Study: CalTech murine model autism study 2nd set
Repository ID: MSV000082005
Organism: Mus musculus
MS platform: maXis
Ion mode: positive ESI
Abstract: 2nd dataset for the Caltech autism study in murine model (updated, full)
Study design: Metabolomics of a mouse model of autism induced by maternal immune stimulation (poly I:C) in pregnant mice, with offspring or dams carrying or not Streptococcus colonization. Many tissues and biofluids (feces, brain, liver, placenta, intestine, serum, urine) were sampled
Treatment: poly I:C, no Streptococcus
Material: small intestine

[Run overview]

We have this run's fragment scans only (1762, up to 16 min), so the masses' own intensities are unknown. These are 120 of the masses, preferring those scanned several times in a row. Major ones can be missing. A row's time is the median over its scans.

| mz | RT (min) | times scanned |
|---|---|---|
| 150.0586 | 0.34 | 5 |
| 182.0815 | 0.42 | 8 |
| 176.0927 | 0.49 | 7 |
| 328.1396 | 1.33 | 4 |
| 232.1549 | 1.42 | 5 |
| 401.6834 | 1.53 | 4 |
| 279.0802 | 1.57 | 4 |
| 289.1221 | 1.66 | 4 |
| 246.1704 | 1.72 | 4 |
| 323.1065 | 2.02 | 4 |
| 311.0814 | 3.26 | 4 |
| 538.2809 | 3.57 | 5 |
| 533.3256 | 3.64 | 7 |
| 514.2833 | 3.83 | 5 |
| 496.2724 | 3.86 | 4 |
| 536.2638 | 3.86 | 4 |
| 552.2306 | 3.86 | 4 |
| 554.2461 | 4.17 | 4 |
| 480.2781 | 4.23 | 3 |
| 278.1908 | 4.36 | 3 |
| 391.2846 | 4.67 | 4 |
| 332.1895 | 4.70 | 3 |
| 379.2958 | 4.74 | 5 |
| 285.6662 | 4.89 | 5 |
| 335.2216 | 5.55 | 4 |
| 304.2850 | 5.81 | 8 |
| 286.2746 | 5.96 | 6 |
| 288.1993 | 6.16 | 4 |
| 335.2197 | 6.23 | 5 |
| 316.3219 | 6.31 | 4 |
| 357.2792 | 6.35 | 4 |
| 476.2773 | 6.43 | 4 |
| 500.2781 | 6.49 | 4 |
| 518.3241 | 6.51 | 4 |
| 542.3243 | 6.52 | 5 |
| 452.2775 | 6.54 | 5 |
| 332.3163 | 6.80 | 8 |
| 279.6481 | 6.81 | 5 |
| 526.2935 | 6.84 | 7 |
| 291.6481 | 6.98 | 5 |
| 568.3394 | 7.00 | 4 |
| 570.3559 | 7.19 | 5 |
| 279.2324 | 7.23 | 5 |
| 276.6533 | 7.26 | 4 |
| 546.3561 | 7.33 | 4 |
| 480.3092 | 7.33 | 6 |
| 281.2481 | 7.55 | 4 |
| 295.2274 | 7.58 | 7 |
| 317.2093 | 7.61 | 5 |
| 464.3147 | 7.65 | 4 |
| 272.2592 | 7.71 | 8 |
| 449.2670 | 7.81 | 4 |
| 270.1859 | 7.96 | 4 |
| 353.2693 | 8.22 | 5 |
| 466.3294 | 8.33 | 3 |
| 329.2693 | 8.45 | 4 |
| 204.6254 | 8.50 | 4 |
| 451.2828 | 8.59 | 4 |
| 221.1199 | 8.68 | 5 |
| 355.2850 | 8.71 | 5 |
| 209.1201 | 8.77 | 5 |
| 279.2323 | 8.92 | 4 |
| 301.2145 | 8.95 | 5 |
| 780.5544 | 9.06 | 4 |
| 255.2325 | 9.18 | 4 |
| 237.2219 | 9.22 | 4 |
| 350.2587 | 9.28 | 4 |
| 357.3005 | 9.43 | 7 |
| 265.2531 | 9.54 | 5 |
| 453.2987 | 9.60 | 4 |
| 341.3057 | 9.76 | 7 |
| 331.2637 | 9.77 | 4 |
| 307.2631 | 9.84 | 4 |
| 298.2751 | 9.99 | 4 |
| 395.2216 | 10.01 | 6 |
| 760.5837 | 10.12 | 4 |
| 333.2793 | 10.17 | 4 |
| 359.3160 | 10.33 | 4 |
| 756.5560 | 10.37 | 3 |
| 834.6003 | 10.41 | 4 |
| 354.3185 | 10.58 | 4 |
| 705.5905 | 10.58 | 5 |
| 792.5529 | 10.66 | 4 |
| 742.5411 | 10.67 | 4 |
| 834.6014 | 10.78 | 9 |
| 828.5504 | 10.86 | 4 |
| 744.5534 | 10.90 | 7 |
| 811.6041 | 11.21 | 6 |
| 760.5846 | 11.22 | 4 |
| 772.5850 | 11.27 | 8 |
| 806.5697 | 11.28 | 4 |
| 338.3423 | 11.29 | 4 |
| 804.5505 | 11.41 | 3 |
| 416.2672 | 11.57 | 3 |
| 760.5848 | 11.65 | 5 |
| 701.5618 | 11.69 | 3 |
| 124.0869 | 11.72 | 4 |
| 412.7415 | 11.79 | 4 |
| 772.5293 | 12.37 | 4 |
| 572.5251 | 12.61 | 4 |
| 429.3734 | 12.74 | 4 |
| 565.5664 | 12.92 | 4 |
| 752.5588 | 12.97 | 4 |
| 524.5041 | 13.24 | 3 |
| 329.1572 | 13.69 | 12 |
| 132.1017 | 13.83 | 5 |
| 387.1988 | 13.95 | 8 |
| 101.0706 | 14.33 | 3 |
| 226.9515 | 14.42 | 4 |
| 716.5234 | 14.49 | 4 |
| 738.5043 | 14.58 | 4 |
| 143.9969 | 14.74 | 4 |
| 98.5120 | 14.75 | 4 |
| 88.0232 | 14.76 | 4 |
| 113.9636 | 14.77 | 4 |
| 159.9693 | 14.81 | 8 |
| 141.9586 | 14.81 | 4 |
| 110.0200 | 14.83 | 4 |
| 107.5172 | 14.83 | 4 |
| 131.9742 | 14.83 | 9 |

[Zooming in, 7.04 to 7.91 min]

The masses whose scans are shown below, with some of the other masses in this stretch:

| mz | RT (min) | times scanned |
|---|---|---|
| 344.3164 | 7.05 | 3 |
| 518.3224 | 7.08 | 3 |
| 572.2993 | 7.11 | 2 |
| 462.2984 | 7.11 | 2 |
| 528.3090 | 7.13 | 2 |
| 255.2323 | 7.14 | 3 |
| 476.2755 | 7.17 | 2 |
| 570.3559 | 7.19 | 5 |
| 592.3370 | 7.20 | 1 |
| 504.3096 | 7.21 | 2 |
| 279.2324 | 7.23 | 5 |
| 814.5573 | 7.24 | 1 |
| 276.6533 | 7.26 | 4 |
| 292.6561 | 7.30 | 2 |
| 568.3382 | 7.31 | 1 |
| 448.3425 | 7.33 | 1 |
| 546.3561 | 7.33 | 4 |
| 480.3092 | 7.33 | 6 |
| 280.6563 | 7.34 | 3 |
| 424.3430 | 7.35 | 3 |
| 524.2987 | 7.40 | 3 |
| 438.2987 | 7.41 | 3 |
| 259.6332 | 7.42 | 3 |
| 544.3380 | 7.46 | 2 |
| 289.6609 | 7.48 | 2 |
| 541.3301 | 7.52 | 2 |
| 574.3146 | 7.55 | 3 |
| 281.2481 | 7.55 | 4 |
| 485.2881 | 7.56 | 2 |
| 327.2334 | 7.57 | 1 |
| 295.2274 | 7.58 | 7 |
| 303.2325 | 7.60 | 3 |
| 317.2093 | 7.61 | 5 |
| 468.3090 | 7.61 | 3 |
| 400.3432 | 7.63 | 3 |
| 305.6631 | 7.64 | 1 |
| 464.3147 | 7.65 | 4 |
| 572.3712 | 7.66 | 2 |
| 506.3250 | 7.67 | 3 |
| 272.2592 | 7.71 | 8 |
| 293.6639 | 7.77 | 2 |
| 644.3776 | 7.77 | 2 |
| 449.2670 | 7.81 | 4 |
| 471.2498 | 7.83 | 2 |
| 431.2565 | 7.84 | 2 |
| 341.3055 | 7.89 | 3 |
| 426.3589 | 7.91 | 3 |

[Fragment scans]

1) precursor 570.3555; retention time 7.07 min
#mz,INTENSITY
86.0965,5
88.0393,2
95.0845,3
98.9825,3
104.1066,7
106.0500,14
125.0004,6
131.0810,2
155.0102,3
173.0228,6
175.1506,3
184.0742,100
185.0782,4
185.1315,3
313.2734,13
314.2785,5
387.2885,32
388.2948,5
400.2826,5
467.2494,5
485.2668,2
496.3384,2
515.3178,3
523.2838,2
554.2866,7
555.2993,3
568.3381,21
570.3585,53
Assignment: Fragments are those of a lysophosphatidylcholine. Mass fits LPC 22:5, C30H52NO7P, as [M+H]+.
Peak assignments:
86.0965 = C5H12N+
104.1066 = C5H14NO+
106.0500 = C3H8NO3+
125.0004 = C2H6O4P+
184.0742 = C5H15NO4P+
313.2734 = C19H37O3+
387.2885 = C25H39O3+
400.2826 = C18H43NO6P+
570.3585 = C30H53NO7P+ precursor

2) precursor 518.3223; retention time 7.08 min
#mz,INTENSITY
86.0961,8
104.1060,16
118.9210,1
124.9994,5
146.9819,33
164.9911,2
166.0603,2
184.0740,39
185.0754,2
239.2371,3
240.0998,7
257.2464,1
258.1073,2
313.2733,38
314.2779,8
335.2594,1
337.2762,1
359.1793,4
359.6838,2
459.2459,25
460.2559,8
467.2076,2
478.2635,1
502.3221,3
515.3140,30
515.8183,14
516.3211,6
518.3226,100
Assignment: The ion is C24H50NNaO7P+.
Peak assignments:
86.0961 = C5H12N+
146.9819 = C2H5NaO4P+
239.2371 = C16H31O+
313.2733 = C19H37O3+
518.3226 = C24H50NNaO7P+ precursor

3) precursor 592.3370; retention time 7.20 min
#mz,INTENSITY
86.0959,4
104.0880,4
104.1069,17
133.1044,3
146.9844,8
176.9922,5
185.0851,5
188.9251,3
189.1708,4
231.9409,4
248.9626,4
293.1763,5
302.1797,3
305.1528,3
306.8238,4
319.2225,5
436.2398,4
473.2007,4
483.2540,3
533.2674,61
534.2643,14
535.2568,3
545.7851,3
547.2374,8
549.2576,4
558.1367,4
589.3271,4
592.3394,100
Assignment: Comes out with scan 1, and together they fit one molecule, C30H52NO7P, as [M+H]+ there and [M+Na]+ here. The ion is then C30H52NNaO7P+.

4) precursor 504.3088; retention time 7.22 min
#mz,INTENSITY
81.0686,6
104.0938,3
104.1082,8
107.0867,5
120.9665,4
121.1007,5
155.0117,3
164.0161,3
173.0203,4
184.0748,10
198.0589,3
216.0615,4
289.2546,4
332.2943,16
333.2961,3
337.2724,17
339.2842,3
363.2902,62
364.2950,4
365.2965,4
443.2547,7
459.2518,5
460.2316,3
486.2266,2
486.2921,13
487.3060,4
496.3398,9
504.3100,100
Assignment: The ion is C25H47NO7P+.
Peak assignments:
121.1007 = C9H13+
173.0203 = C3H10O6P+
184.0748 = C12H10NO+
332.2943 = C22H38NO+
363.2902 = C23H39O3+
443.2547 = C23H40O6P+ (loss of C2H7NO)
459.2518 = C23H40O7P+ (loss of C2H7N)
504.3100 = C25H47NO7P+ precursor

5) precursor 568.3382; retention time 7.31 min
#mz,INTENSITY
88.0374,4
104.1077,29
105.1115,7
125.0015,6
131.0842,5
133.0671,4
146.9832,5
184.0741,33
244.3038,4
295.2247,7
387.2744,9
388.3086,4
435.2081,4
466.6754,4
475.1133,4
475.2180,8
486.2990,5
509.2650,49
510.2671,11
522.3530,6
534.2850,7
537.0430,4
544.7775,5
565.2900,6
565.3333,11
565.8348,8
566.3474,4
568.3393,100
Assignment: A weak lead: LPC 20:3, C28H52NO7P, [M+Na]+.
Peak assignments:
104.1077 = C5H14NO+
146.9832 = C4H4O4P+
295.2247 = C16H32NaO3+
486.2990 = C25H45NO6P+ (loss of C3H7NaO)
509.2650 = C25H43NaO7P+ (loss of C3H9N)
568.3393 = C28H52NNaO7P+ precursor

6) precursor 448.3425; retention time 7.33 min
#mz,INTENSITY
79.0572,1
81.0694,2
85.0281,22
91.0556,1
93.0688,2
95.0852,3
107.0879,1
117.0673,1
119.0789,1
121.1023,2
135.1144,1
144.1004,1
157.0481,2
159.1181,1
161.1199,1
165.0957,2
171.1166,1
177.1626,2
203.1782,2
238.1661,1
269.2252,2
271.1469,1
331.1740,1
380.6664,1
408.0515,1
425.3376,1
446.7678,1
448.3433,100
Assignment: The ion is C27H46NO4+.
Peak assignments:
81.0694 = C6H9+
85.0281 = C4H5O2+
95.0852 = C7H11+
171.1166 = C13H15+
448.3433 = C27H46NO4+ precursor

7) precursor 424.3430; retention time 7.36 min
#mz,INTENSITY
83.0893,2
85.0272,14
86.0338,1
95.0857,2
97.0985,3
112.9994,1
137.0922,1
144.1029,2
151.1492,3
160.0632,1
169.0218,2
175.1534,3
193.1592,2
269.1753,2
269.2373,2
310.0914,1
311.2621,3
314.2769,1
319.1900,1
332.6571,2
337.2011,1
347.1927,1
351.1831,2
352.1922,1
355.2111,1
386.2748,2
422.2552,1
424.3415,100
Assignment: Tentative composition C25H46NO4+.

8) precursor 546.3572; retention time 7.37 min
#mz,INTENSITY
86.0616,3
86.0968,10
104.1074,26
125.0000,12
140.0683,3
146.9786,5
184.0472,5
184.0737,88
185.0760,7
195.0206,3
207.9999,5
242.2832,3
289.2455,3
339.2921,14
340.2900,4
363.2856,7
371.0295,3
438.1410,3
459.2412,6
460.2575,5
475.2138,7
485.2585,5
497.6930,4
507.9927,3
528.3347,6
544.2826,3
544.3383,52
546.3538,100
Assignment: Comes out with scan 5, and the two masses fit one molecule, C28H52NO7P, as [M+Na]+ there and [M+H]+ here. A weak lead: LPC 20:3, C28H52NO7P, [M+H]+.
Peak assignments:
86.0968 = C5H12N+
104.1074 = C5H14NO+
125.0000 = C2H6O4P+
184.0737 = C5H15NO4P+
207.9999 = C5H7NO6P+
546.3538 = C28H53NO7P+ precursor

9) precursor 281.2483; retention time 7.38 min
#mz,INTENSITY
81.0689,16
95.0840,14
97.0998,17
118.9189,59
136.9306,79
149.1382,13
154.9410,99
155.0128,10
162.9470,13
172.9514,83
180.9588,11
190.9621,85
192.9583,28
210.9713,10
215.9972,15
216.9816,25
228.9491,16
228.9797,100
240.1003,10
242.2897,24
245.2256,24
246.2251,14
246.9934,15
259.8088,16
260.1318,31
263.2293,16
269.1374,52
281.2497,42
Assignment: The ion is C18H33O2+. A better scan would help confirm this. Some main peaks are unassigned, so the spectrum may be mixed.

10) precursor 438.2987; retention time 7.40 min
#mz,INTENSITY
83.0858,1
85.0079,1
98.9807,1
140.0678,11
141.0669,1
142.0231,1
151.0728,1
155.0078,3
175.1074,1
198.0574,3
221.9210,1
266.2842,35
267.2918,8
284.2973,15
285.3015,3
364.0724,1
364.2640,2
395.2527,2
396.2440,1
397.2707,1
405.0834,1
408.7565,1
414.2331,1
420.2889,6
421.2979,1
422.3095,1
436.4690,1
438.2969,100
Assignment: A weak lead: LPE O-16:1, C21H44NO6P, [M+H]+.
Peak assignments:
266.2842 = C18H36N+
420.2889 = C21H43NO5P+ (loss of H2O)
438.2969 = C21H45NO6P+ precursor

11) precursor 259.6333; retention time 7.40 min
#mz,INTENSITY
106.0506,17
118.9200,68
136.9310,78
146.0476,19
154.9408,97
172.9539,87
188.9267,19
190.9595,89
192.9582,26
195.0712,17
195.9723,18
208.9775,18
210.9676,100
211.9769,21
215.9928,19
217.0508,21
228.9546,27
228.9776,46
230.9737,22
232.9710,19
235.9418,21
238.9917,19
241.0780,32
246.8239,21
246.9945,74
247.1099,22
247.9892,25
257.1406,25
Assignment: Reads as inorganic or metal-containing ion.

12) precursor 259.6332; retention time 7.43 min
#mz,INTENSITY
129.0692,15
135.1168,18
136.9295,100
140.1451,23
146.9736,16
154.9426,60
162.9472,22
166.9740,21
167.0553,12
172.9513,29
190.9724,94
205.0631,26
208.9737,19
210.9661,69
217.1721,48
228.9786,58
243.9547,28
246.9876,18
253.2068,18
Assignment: Reads as inorganic or metal-containing ion.

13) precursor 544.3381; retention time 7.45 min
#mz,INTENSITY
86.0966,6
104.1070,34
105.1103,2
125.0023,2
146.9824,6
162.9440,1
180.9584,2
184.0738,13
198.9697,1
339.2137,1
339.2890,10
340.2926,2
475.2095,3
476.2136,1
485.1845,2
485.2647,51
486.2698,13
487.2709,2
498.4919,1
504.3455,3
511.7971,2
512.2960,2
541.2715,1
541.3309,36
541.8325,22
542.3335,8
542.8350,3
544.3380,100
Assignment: C26H52NNaO7P+; most likely C26H52NO7P as [M+Na]+. No structure assigned.
Peak assignments:
86.0966 = C5H12N+
104.1070 = C5H14NO+
146.9824 = C2H5NaO4P+
339.2890 = C21H39O3+
485.2647 = C23H43NaO7P+ (loss of C3H9N)
504.3455 = C26H51NO6P+ (loss of HNaO)
544.3380 = C26H52NNaO7P+ precursor

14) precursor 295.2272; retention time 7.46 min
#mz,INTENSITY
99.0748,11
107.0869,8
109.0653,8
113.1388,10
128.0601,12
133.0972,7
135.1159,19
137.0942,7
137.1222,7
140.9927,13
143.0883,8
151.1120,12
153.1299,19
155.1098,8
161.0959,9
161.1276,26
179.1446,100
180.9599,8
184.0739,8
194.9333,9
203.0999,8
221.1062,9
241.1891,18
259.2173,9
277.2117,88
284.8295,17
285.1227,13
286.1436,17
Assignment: C18H31O3+; most likely C18H30O3 as [M+H]+. No structure assigned. Some main peaks are unassigned, so the spectrum may be mixed.

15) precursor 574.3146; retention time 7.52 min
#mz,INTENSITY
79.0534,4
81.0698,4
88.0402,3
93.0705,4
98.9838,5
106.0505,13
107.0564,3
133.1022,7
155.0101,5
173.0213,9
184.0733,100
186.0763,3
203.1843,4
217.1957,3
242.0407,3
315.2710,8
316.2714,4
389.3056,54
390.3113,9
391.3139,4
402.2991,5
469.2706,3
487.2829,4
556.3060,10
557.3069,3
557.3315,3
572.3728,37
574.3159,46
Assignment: Lipid LPS 22:4 (C28H48NO9P, [M+H]+); chains and positions are not fixed.
Peak assignments:
98.9838 = H4O4P+
106.0505 = C3H8NO3+
133.1022 = C10H13+
155.0101 = C3H8O5P+
173.0213 = C3H10O6P+
184.0733 = C5H15NO4P+
389.3056 = C25H41O3+
402.2991 = C25H40NO3+
487.2829 = C25H44O7P+ (loss of C3H5NO2)
574.3159 = C28H49NO9P+ precursor

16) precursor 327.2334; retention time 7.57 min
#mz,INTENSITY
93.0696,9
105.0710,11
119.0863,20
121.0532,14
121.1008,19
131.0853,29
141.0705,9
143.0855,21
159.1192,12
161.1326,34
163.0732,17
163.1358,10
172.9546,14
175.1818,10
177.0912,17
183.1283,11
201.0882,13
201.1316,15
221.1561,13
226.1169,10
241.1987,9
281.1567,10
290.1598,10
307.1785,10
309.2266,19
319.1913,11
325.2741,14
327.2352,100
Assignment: Low-mass fragments fit 161.1326 C12H17+, 143.0855 C11H11+, 141.0705 C11H9+, 131.0853 C10H11+, 121.1008 C9H13+, 93.0696 C7H9+. Formula candidates: C22H31O2+, score 0.24. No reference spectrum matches.

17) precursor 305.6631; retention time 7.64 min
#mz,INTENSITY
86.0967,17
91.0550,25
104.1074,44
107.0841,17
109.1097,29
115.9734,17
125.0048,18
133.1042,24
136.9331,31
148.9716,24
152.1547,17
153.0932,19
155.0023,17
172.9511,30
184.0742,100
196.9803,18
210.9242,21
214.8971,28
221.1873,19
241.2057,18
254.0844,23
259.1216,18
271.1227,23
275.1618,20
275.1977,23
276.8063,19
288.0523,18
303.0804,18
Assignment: Low-mass fragments fit 104.1074 C5H14NO+, 86.0967 C5H12N+. Commonly read as 104.1074 (choline), though other structures fit. No formula scored well. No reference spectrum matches.

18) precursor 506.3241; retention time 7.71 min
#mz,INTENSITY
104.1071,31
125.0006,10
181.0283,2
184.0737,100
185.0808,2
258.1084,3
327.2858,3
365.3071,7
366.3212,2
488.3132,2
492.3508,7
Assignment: The ion is C25H49NO7P+.
Peak assignments:
104.1071 = C5H14NO+
125.0006 = C2H6O4P+
184.0737 = C5H15NO4P+

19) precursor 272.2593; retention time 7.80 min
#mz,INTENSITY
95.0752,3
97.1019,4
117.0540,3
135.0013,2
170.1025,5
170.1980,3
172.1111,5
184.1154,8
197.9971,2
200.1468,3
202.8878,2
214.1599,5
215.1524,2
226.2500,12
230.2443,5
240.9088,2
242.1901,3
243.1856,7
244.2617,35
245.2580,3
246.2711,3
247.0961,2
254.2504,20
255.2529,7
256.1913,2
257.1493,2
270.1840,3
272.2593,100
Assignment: The ion is C16H34NO2+. A better scan would help confirm this.

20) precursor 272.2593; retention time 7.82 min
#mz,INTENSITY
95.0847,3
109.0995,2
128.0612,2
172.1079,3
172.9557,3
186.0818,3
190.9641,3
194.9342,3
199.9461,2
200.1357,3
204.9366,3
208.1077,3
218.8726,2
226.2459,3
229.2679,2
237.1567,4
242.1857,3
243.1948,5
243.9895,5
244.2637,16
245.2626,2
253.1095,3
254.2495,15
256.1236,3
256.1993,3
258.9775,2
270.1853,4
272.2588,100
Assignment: Tentative composition C16H34NO2+.

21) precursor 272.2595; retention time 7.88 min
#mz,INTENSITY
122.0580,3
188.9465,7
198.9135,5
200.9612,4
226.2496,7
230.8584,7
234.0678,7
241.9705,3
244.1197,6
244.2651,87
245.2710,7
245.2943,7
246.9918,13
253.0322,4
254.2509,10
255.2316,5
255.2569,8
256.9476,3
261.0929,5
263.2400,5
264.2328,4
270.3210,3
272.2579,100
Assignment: The ion is C16H34NO2+. A better scan would help confirm this.

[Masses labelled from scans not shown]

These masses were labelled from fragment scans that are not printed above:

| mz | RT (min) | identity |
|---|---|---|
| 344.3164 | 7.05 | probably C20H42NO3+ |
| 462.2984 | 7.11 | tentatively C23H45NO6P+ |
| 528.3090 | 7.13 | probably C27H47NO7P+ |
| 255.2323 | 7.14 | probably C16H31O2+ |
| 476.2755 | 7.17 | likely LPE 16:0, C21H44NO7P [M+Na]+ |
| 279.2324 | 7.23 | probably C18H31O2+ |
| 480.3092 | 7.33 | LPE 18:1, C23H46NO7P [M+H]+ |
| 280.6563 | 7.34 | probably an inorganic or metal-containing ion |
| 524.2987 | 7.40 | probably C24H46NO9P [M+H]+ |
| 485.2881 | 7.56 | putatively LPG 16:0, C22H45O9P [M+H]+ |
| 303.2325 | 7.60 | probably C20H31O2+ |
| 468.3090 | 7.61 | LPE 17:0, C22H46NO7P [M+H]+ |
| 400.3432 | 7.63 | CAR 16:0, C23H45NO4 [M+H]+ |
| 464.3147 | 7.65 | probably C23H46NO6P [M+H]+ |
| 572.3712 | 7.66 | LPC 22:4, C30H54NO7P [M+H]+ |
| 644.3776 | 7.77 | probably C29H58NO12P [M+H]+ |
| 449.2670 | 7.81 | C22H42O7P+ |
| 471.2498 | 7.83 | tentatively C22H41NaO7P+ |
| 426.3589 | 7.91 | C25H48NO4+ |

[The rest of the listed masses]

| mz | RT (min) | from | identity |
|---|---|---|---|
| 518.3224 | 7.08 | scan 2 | C24H50NNaO7P+ |
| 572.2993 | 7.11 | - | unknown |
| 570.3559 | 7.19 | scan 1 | LPC 22:5, C30H52NO7P [M+H]+ |
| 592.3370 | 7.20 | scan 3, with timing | probably [M+Na]+ of the molecule that gives 570.3559 (LPC 22:5) |
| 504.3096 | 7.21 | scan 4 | C25H47NO7P+ |
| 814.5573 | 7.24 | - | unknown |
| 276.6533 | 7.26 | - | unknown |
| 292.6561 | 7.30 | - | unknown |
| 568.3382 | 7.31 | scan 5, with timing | probably [M+Na]+ of the molecule that gives 546.3561 (tentatively LPC 20:3) |
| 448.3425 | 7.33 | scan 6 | C27H46NO4+ |
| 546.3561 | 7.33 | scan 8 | tentatively LPC 20:3, C28H52NO7P [M+H]+ |
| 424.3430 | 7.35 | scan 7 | tentatively C25H46NO4+ |
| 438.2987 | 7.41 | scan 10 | tentatively LPE O-16:1, C21H44NO6P [M+H]+ |
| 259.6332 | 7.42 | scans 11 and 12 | probably an inorganic or metal-containing ion |
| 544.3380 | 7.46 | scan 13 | probably C26H52NO7P [M+Na]+ |
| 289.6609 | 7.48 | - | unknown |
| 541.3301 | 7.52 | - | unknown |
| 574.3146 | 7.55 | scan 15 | LPS 22:4, C28H48NO9P [M+H]+ |
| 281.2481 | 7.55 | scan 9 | probably C18H33O2+ (the spectrum may be mixed) |
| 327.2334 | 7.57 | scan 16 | unknown |
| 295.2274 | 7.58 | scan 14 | probably C18H30O3 [M+H]+ (the spectrum may be mixed) |
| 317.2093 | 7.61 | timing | probably [M+Na]+ of the molecule that gives 295.2274 (C18H30O3) |
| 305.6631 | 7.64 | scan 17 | unknown |
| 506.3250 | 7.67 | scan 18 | C25H49NO7P+ |
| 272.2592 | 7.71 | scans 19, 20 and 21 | probably C16H34NO2+ |
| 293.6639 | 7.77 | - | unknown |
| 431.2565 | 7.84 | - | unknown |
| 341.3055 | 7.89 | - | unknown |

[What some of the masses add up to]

- At 7.19 min, 2 masses probably come from one molecule, LPC 22:5 (C30H52NO7P): 570.3559 [M+H]+ and 592.3370 [M+Na]+.
- At 7.33 min, 2 masses probably come from one molecule, tentatively LPC 20:3 (C28H52NO7P): 546.3561 [M+H]+ and 568.3382 [M+Na]+.
- At 7.58 min, 2 masses probably come from one molecule, C18H30O3: 295.2274 [M+H]+ and 317.2093 [M+Na]+.